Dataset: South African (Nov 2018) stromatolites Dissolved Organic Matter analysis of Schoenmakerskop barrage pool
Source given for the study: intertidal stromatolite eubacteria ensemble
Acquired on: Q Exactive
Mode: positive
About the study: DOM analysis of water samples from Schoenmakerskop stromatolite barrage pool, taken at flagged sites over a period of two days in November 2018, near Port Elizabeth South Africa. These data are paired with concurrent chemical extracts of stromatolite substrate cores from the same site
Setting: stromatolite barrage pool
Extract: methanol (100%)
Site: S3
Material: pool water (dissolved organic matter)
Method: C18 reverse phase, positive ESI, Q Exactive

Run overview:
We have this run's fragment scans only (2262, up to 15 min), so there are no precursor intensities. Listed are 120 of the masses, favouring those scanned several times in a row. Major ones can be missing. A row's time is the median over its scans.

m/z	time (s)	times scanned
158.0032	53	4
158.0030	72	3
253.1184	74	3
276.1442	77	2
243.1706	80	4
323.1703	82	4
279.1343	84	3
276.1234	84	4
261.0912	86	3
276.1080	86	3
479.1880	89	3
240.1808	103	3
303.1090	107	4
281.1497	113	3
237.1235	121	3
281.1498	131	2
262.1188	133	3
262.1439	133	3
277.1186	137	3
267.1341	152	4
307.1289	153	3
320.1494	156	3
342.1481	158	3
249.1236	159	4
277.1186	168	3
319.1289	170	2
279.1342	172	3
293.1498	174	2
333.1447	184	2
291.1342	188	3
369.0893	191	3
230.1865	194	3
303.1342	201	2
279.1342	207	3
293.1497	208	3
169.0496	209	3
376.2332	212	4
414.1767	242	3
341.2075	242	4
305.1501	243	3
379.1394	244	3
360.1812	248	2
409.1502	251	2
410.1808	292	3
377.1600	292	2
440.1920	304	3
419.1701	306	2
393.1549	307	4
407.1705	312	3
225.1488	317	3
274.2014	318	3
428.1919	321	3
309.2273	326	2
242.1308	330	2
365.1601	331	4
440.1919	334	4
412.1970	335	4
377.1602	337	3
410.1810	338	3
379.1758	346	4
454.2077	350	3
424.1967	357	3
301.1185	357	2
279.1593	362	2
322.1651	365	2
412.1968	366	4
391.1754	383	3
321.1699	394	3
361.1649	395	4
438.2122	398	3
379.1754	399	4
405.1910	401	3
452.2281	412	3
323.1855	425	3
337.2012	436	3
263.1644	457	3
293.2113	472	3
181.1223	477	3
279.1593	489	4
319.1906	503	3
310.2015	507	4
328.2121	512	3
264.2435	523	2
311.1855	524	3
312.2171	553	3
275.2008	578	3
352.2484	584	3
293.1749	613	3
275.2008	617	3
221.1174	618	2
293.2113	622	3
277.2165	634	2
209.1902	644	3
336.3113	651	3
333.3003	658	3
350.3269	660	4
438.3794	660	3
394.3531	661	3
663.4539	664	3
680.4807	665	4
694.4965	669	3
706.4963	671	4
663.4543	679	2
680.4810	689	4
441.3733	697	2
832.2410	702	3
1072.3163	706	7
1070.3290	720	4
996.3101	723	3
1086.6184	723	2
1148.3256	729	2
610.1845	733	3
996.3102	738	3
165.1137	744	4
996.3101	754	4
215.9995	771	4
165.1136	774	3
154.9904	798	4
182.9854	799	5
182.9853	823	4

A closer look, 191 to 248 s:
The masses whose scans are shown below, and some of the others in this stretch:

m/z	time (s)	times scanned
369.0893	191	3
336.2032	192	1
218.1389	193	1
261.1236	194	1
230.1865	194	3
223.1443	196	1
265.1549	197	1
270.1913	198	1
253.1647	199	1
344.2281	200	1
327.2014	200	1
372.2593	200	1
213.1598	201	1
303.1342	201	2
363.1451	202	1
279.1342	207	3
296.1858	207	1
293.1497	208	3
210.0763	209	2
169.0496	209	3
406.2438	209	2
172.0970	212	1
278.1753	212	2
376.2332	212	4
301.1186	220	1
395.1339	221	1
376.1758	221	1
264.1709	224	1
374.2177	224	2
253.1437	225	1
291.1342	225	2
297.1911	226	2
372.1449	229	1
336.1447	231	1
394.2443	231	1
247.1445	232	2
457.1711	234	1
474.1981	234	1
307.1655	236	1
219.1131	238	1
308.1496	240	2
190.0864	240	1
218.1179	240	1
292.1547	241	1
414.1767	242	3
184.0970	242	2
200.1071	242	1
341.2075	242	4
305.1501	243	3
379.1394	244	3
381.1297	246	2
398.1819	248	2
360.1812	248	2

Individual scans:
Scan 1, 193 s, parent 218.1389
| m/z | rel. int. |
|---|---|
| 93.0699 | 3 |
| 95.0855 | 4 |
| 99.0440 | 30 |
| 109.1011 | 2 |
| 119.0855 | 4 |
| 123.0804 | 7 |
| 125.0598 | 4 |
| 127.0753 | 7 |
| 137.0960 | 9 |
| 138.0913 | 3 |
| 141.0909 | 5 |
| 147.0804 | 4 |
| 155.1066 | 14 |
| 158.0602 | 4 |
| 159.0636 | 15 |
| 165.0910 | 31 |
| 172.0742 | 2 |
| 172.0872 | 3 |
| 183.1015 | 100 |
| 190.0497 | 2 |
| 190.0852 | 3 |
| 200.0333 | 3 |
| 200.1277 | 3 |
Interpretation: The ion is C10H20NO4+.
Peak assignments:
- m/z 99.0440 C5H7O2+
- m/z 127.0753 C7H11O2+ (C3H9NO2 lost)
- m/z 137.0960 C9H13O+
- m/z 141.0909 C8H13O2+ (C2H7NO2 lost)
- m/z 155.1066 C9H15O2+ (CH5NO2 lost)
- m/z 165.0910 C10H13O2+ (2 H2O + NH3 lost)
- m/z 183.1015 C10H15O3+ (H2O + NH3 lost)

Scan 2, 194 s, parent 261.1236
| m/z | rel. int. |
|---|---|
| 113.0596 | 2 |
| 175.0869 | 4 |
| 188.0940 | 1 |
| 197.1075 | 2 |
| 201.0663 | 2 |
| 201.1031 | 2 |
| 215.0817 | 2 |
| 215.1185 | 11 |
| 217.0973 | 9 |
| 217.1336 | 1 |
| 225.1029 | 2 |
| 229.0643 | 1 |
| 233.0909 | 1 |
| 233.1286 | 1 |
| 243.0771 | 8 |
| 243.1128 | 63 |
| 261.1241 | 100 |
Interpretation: The ion is C14H17N2O3+.
Peak assignments:
- m/z 175.0869 C10H11N2O+ (C4H6O2 lost)
- m/z 215.1185 C13H15N2O+ (CH2O2 lost)
- m/z 217.0973 C12H13N2O2+ (C2H4O lost)
- m/z 243.1128 C14H15N2O2+ (H2O lost)
- m/z 261.1241 C14H17N2O3+ precursor

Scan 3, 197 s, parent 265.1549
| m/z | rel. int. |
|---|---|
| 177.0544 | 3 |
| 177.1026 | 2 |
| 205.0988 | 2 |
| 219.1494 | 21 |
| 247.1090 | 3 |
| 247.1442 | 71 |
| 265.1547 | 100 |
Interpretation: The ion is C14H21N2O3+.
Chance of each structure for C14H20N2O3 [M+H]+:
- CC(C)C(NC(=O)CNCc1ccccc1)C(=O)O: 0.05
- Phenylalanylvaline, CC(C)C(NC(=O)C(N)Cc1ccccc1)C(=O)O: 0.04
- Valylphenylalanine, CC(C)C(N)C(=O)NC(Cc1ccccc1)C(=O)O: 0.04
- not listed: 0.87
Peak assignments:
- m/z 219.1494 C13H19N2O+ (CH2O2 lost)
- m/z 247.1442 C14H19N2O2+ (H2O lost)
- m/z 265.1547 C14H21N2O3+ precursor

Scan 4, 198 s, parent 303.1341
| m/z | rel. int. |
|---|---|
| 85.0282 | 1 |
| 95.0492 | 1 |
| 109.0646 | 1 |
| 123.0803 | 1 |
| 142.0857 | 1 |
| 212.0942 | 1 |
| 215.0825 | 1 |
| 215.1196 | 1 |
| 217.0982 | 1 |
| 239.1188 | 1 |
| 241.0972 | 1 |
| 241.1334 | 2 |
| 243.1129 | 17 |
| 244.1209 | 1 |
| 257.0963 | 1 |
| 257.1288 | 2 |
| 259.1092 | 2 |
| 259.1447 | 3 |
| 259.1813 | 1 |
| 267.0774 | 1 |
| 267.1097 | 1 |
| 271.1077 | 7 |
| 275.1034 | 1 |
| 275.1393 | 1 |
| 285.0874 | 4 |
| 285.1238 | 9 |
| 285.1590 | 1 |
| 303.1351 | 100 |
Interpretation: The ion is C16H19N2O4+.
Peak assignments:
- m/z 142.0857 C7H12NO2+
- m/z 241.0972 C14H13N2O2+ (C2H6O2 lost)
- m/z 241.1334 C15H17N2O+ (CH2O3 lost)
- m/z 243.1129 C14H15N2O2+ (C2H4O2 lost)
- m/z 257.1288 C15H17N2O2+ (CH2O2 lost)
- m/z 259.1447 C15H19N2O2+ (CO2 lost)
- m/z 271.1077 C15H15N2O3+ (CH4O lost)
- m/z 275.1034 C14H15N2O4+ (C2H4 lost)
- m/z 275.1393 C15H19N2O3+ (CO lost)
- m/z 285.1238 C16H17N2O3+ (H2O lost)
- m/z 303.1351 C16H19N2O4+ precursor

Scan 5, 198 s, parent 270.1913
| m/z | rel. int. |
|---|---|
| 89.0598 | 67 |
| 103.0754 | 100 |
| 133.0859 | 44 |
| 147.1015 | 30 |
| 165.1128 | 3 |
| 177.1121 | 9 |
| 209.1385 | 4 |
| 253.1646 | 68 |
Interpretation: 2,5,8,11,14-Pentaoxahexadecan-16-ol, COCCOCCOCCOCCOCCO; C11H24O6, [M+NH4]+. No standard was run.
Chance of each structure for C11H24O6 [M+NH4]+:
- 2,5,8,11,14-Pentaoxahexadecan-16-ol, COCCOCCOCCOCCOCCO: 0.95
- not listed: 0.05
Peak assignments:
- m/z 89.0598 C4H9O2+
- m/z 103.0754 C5H11O2+
- m/z 147.1015 C7H15O3+
- m/z 177.1121 C8H17O4+
- m/z 253.1646 C11H25O6+ (NH3 lost)

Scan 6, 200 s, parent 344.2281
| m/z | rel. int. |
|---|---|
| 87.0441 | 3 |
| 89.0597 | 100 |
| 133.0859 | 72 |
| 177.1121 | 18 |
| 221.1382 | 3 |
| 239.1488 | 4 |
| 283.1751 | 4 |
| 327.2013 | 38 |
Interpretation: Likely heptaethylene glycol, OCCOCCOCCOCCOCCOCCOCCO (C14H30O8, [M+NH4]+).
Chance of each structure for C14H30O8 [M+NH4]+:
- heptaethylene glycol, OCCOCCOCCOCCOCCOCCOCCO: 0.80
- not listed: 0.20
Peak assignments:
- m/z 89.0597 C4H9O2+
- m/z 177.1121 C8H17O4+
- m/z 327.2013 C14H31O8+ (NH3 lost)

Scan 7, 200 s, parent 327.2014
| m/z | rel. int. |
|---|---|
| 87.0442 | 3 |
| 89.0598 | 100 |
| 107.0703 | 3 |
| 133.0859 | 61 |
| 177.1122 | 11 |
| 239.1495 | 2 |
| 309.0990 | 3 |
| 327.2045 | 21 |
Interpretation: Elutes with scan 6, and the two masses fit one molecule, C14H30O8, as [M+NH4]+ there and [M+H]+ here. That would make the ion C14H31O8+.
Peak assignments:
- m/z 89.0598 C4H9O2+
- m/z 177.1122 C8H17O4+
- m/z 327.2045 C14H31O8+ precursor

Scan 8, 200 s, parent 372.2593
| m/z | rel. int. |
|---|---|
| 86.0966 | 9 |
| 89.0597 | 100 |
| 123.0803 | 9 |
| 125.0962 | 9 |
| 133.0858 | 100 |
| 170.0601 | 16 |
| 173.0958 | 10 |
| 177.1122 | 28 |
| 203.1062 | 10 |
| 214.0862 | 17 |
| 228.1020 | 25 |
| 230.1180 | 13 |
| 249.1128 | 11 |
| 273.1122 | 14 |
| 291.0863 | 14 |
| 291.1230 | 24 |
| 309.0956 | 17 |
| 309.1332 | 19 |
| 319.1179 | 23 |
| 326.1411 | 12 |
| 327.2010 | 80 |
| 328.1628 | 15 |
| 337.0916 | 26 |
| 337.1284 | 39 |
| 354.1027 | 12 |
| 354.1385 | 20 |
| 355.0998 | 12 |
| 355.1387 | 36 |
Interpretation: The ion is C16H38NO8+. This scan alone may not settle the call.

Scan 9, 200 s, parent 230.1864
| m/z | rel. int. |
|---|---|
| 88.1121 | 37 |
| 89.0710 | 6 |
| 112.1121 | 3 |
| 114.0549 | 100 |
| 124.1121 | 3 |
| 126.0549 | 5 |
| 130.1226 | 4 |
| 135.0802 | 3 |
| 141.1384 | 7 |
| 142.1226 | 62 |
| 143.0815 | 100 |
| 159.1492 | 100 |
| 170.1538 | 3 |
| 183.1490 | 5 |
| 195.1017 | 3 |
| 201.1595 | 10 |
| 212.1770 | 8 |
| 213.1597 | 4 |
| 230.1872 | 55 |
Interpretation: Ion C11H24N3O2+, likely [M+H]+ of C11H23N3O2; structure open.
Peak assignments:
- m/z 88.1121 C5H14N+
- m/z 89.0710 C3H9N2O+
- m/z 114.0549 C5H8NO2+
- m/z 126.0549 C6H8NO2+
- m/z 141.1384 C8H17N2+ (C3H7NO2 lost)
- m/z 142.1226 C8H16NO+ (C3H8N2O lost)
- m/z 143.0815 C6H11N2O2+ (C5H13N lost)
- m/z 159.1492 C8H19N2O+ (C3H5NO lost)
- m/z 183.1490 C10H19N2O+ (CH5NO lost)
- m/z 201.1595 C10H21N2O2+ (CH3N lost)
- m/z 213.1597 C11H21N2O2+ (NH3 lost)
- m/z 230.1872 C11H24N3O2+ precursor

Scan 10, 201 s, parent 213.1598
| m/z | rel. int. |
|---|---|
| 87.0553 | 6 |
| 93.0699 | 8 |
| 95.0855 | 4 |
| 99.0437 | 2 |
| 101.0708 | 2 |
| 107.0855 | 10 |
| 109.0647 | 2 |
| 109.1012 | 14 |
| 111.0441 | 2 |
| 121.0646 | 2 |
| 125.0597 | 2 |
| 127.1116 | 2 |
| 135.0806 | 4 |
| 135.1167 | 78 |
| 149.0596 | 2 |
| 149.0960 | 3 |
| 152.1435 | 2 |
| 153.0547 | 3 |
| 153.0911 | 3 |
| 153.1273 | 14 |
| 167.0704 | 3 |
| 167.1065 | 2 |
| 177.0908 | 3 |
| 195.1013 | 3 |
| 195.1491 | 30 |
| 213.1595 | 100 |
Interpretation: The ion is C11H21N2O2+.
Peak assignments:
- m/z 87.0553 C3H7N2O+
- m/z 93.0699 C7H9+
- m/z 95.0855 C7H11+
- m/z 107.0855 C8H11+
- m/z 109.1012 C8H13+
- m/z 135.0806 C9H11O+
- m/z 135.1167 C10H15+ (CH6N2O2 lost)
- m/z 153.1273 C10H17O+ (CH4N2O lost)
- m/z 195.1491 C11H19N2O+ (H2O lost)
- m/z 213.1595 C11H21N2O2+ precursor

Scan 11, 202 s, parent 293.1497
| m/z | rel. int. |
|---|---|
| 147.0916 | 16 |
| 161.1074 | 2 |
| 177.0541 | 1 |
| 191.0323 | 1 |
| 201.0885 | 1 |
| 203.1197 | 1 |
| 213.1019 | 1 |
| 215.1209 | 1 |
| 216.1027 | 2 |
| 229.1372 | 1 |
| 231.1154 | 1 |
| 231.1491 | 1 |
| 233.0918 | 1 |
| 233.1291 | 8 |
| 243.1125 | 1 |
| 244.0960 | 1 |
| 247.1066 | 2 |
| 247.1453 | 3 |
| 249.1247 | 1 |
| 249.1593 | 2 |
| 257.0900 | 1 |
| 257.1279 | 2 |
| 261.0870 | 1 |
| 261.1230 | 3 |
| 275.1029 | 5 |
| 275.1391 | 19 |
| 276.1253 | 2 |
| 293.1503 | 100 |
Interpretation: The ion is C15H21N2O4+.
Peak assignments:
- m/z 147.0916 C9H11N2+
- m/z 161.1074 C10H13N2+
- m/z 177.0541 C10H9O3+
- m/z 213.1019 C13H13N2O+
- m/z 216.1027 C13H14NO2+ (C2H7NO2 lost)
- m/z 231.1491 C14H19N2O+ (CH2O3 lost)
- m/z 233.0918 C12H13N2O3+ (C3H8O lost)
- m/z 233.1291 C13H17N2O2+ (C2H4O2 lost)
- m/z 243.1125 C14H15N2O2+
- m/z 244.0960 C14H14NO3+
- m/z 249.1593 C14H21N2O2+ (CO2 lost)
- m/z 257.1279 C15H17N2O2+ (2 H2O lost)
- m/z 261.1230 C14H17N2O3+ (CH4O lost)
- m/z 275.1391 C15H19N2O3+ (H2O lost)
- m/z 293.1503 C15H21N2O4+ precursor

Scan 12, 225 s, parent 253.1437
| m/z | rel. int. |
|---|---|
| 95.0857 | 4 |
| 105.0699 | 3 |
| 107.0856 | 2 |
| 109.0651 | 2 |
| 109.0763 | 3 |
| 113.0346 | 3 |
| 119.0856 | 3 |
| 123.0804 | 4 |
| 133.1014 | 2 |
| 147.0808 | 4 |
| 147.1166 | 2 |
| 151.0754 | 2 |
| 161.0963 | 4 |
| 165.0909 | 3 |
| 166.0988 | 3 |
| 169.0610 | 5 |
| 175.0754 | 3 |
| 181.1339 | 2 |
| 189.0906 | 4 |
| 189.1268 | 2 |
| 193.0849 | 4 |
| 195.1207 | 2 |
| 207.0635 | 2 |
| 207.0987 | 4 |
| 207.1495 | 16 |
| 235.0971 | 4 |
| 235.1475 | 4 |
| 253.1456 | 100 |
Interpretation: Mass differences fit CH2O2 + H2O to 189.1268, C6H10O4 to 107.0856. Low-mass fragments fit 151.0754 C9H11O2+, 147.1166 C11H15+, 119.0856 C9H11+, 109.0763 C6H9N2+, 109.0651 C7H9O+, 107.0856 C8H11+, 105.0699 C8H9+, 95.0857 C7H11+. Formula: undetermined. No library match.

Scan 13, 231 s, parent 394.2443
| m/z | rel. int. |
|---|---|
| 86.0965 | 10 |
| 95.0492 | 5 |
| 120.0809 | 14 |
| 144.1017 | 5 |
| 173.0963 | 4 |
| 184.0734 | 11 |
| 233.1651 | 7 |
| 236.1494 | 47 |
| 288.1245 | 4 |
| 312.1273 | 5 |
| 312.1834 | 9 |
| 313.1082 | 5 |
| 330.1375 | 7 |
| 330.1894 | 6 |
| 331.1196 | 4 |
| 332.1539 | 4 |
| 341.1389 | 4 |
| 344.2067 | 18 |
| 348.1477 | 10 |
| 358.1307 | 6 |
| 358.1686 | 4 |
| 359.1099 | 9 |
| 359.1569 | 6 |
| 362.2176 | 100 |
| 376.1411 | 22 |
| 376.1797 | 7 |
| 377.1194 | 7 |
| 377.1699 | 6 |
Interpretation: Ion C18H36NO8+, likely [M+H]+ of C18H35NO8; structure open.
Peak assignments:
- m/z 86.0965 C5H12N+
- m/z 95.0492 C6H7O+
- m/z 120.0809 C8H10N+
- m/z 144.1017 C7H14NO2+
- m/z 236.1494 C10H22NO5+
- m/z 344.2067 C17H30NO6+
- m/z 362.2176 C17H32NO7+ (CH4O lost)

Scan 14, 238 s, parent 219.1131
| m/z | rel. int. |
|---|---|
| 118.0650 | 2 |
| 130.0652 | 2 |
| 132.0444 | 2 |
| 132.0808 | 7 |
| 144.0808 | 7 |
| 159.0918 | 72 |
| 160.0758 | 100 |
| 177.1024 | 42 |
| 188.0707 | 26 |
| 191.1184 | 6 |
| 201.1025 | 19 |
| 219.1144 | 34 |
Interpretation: Ion C12H15N2O2+, likely [M+H]+ of C12H14N2O2; structure open.
Chance of each structure for C12H14N2O2 [M+H]+:
- N-Acetylserotonin, CC(=O)NCCc1c[nH]c2ccc(O)cc12: 0.11
- 3a-acetoxyl-1,2,3,3a,8,8a-hexahydropyrrolo-[2,3-b]indol, CC(=O)OC12CCNC1Nc1ccccc12: 0.03
- not listed: 0.86
Peak assignments:
- m/z 132.0808 C9H10N+ (C3H5NO2 lost)
- m/z 144.0808 C10H10N+ (C2H5NO2 lost)
- m/z 159.0918 C10H11N2+ (C2H4O2 lost)
- m/z 160.0758 C10H10NO+ (C2H5NO lost)
- m/z 177.1024 C10H13N2O+ (C2H2O lost)
- m/z 188.0707 C11H10NO2+ (CH5N lost)
- m/z 191.1184 C11H15N2O+ (CO lost)
- m/z 201.1025 C12H13N2O+ (H2O lost)
- m/z 219.1144 C12H15N2O2+ precursor

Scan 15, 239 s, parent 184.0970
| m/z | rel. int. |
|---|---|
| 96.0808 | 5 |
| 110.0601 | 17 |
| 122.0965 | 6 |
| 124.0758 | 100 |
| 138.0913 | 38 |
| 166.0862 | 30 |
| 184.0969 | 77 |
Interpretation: Ion C9H14NO3+, likely [M+H]+ of C9H13NO3; structure open.
Chance of each structure for C9H13NO3 [M+H]+:
- CC1(C)OC(=O)C2C(=O)NCCC21: 0.07
- O=C(O)CC12CCCN1C(=O)CC2 (in silico): 0.04
- not listed: 0.89
Peak assignments:
- m/z 96.0808 C6H10N+ (C3H4O3 lost)
- m/z 110.0601 C6H8NO+ (C3H6O2 lost)
- m/z 122.0965 C8H12N+ (CH2O3 lost)
- m/z 124.0758 C7H10NO+ (C2H4O2 lost)
- m/z 138.0913 C8H12NO+ (CH2O2 lost)
- m/z 166.0862 C9H12NO2+ (H2O lost)
- m/z 184.0969 C9H14NO3+ precursor

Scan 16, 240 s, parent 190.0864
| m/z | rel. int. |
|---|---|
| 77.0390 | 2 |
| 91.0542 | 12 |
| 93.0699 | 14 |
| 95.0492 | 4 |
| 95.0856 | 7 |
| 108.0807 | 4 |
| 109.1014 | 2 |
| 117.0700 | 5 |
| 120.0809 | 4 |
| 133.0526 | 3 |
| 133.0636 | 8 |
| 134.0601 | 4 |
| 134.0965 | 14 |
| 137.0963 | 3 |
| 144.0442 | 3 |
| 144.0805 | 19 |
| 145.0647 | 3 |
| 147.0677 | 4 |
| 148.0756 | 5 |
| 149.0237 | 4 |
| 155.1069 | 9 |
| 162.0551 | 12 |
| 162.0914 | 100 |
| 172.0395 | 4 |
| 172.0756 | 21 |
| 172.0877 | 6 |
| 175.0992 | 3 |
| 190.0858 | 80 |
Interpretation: The ion is C11H12NO2+.
Peak assignments:
- m/z 91.0542 C7H7+ (C4H5NO2 lost)
- m/z 93.0699 C7H9+ (C4H3NO2 lost)
- m/z 117.0700 C9H9+ (C2H3NO2 lost)
- m/z 134.0601 C8H8NO+ (C3H4O lost)
- m/z 134.0965 C9H12N+ (C2O2 lost)
- m/z 144.0805 C10H10N+ (CH2O2 lost)
- m/z 148.0756 C9H10NO+ (C2H2O lost)
- m/z 162.0551 C9H8NO2+ (C2H4 lost)
- m/z 162.0914 C10H12NO+ (CO lost)
- m/z 172.0756 C11H10NO+ (H2O lost)
- m/z 190.0858 C11H12NO2+ precursor

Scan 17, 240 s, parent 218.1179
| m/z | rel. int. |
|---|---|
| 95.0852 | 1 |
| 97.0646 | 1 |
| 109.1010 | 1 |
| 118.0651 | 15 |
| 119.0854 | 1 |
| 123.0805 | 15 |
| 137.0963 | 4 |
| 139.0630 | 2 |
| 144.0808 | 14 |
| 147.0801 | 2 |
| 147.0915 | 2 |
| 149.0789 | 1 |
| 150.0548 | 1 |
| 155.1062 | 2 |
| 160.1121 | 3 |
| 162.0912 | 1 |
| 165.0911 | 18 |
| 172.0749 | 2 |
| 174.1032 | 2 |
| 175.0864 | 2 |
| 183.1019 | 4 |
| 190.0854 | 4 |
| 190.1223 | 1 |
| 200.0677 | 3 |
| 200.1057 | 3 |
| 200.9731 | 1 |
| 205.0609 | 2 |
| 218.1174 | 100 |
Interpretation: The ion is C13H16NO2+.
Peak assignments:
- m/z 95.0852 C7H11+
- m/z 97.0646 C6H9O+
- m/z 109.1010 C8H13+
- m/z 118.0651 C8H8N+
- m/z 119.0854 C9H11+ (C4H5NO2 lost)
- m/z 137.0963 C9H13O+ (C4H3NO lost)
- m/z 139.0630 C7H9NO2+•
- m/z 144.0808 C10H10N+ (C3H6O2 lost)
- m/z 147.0801 C10H11O+ (C3H5NO lost)
- m/z 150.0548 C8H8NO2+ (C5H8 lost)
- m/z 160.1121 C11H14N+ (C2H2O2 lost)
- m/z 162.0912 C10H12NO+ (C3H4O lost)
- m/z 165.0911 C10H13O2+ (C3H3N lost)
- m/z 172.0749 C11H10NO+ (C2H6O lost)
- m/z 190.0854 C11H12NO2+ (C2H4 lost)
- m/z 190.1223 C12H16NO+ (CO lost)
- m/z 218.1174 C13H16NO2+ precursor

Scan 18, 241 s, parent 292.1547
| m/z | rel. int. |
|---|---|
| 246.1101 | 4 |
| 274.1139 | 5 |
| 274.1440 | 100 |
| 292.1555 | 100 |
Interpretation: Ion C16H22NO4+, likely [M+H]+ of C16H21NO4; structure open.
Chance of each structure for C16H21NO4 [M+H]+:
- O=C1CC2CC3C(=O)C4(O)N5CCCC13C4(C2)C(O)CC5: 0.09
- O=C1C=C2C(O)(CCCN3CCC4=CCC(O)CC423)CO1: 0.09
- not listed: 0.82
Peak assignments:
- m/z 274.1440 C16H20NO3+ (H2O lost)
- m/z 292.1555 C16H22NO4+ precursor

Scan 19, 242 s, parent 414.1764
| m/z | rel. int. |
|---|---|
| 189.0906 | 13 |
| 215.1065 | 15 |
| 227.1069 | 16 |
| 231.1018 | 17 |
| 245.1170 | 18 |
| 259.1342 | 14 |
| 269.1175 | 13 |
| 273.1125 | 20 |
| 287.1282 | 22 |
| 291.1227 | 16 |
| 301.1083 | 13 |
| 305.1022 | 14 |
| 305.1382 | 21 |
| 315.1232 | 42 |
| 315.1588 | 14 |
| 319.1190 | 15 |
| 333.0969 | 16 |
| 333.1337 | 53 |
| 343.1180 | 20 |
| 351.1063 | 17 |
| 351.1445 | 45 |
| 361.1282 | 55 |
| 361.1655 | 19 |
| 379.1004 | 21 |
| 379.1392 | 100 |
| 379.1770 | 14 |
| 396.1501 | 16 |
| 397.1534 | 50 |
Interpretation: Ion C19H28NO9+, likely [M+NH4]+ of C19H24O9; structure open.
Peak assignments:
- m/z 189.0906 C12H13O2+
- m/z 215.1065 C14H15O2+
- m/z 227.1069 C15H15O2+
- m/z 231.1018 C14H15O3+
- m/z 245.1170 C15H17O3+
- m/z 269.1175 C17H17O3+
- m/z 273.1125 C16H17O4+
- m/z 287.1282 C17H19O4+
- m/z 291.1227 C16H19O5+
- m/z 305.1022 C16H17O6+
- m/z 305.1382 C17H21O5+
- m/z 315.1232 C18H19O5+
- m/z 333.0969 C17H17O7+
- m/z 333.1337 C18H21O6+
- m/z 343.1180 C19H19O6+
- m/z 351.1063 C17H19O8+
- m/z 351.1445 C18H23O7+ (CH5NO2 lost)
- m/z 361.1282 C19H21O7+ (2 H2O + NH3 lost)
- m/z 379.1392 C19H23O8+ (H2O + NH3 lost)

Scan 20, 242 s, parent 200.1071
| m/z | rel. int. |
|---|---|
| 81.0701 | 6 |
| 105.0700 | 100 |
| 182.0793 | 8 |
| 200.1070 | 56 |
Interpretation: The ion is C13H14NO+.
Peak assignments:
- m/z 81.0701 C6H9+
- m/z 105.0700 C8H9+ (C5H5NO lost)
- m/z 200.1070 C13H14NO+ precursor

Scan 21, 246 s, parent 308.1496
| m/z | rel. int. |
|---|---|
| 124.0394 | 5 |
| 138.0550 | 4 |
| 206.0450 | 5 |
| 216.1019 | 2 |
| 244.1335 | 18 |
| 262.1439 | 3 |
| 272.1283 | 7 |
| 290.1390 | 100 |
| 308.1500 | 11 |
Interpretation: Ion C16H22NO5+, likely [M+H]+ of C16H21NO5; structure open.
Peak assignments:
- m/z 124.0394 C6H6NO2+
- m/z 138.0550 C7H8NO2+
- m/z 206.0450 C10H8NO4+
- m/z 244.1335 C15H18NO2+ (CH2O2 + H2O lost)
- m/z 272.1283 C16H18NO3+ (2 H2O lost)
- m/z 290.1390 C16H20NO4+ (H2O lost)
- m/z 308.1500 C16H22NO5+ precursor

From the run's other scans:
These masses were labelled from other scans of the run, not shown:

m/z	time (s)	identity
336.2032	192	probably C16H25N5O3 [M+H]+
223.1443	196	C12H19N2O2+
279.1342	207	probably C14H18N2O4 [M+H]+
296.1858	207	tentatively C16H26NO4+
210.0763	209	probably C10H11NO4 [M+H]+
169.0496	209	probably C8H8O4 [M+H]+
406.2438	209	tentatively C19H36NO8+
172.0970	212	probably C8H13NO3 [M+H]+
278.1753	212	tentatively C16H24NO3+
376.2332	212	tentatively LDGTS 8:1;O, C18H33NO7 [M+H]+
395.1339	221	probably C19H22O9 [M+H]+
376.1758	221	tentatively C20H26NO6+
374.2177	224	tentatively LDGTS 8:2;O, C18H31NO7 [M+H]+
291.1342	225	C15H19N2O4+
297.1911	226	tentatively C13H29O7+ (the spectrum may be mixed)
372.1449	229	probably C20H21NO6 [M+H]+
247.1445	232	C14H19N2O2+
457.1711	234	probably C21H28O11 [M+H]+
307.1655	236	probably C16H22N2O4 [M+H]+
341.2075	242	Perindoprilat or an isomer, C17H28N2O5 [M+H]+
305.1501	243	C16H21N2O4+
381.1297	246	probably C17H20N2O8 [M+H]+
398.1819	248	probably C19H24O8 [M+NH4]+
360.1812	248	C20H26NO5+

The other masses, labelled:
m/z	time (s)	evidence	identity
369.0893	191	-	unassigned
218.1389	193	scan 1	C10H20NO4+
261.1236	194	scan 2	C14H17N2O3+
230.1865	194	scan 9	probably C11H23N3O2 [M+H]+
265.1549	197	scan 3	C14H21N2O3+
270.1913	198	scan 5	2,5,8,11,14-Pentaoxahexadecan-16-ol, C11H24O6 [M+NH4]+, usually a lab contaminant
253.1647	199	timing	probably [M+H]+ of the molecule that gives 270.1913 (2,5,8,11,14-Pentaoxahexadecan-16-ol), usually a lab contaminant
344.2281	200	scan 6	likely heptaethylene glycol, C14H30O8 [M+NH4]+, usually a lab contaminant
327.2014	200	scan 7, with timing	probably [M+H]+ of the molecule that gives 344.2281 (likely heptaethylene glycol), usually a lab contaminant
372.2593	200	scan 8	probably C16H38NO8+
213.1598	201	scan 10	C11H21N2O2+
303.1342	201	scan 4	C16H19N2O4+
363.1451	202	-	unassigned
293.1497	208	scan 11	C15H21N2O4+
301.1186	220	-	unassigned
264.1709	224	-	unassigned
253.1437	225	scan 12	unassigned
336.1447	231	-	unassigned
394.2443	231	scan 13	probably C18H35NO8 [M+H]+
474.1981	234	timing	probably [M+NH4]+ of the molecule that gives 457.1711 (C21H28O11)
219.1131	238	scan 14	probably C12H14N2O2 [M+H]+
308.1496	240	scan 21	probably C16H21NO5 [M+H]+
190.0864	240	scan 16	C11H12NO2+
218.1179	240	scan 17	C13H16NO2+
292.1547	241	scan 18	probably C16H21NO4 [M+H]+
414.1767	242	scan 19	probably C19H24O9 [M+NH4]+
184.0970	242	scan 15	probably C9H13NO3 [M+H]+
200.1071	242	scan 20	C13H14NO+
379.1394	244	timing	probably [M+H-H2O]+ of the molecule that gives 414.1767 (C19H24O9)

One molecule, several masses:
- At 198 s, 2 masses probably come from one molecule, 2,5,8,11,14-Pentaoxahexadecan-16-ol (C11H24O6), usually a lab contaminant: 270.1913 [M+NH4]+ and 253.1647 [M+H]+.
- At 200 s, 2 masses probably come from one molecule, likely heptaethylene glycol (C14H30O8), usually a lab contaminant: 344.2281 [M+NH4]+ and 327.2014 [M+H]+.
- At 234 s, 2 masses probably come from one molecule, C21H28O11: 457.1711 [M+H]+ and 474.1981 [M+NH4]+.
- At 242 s, 2 masses probably come from one molecule, C19H24O9: 414.1767 [M+NH4]+ and 379.1394 [M+H-H2O]+.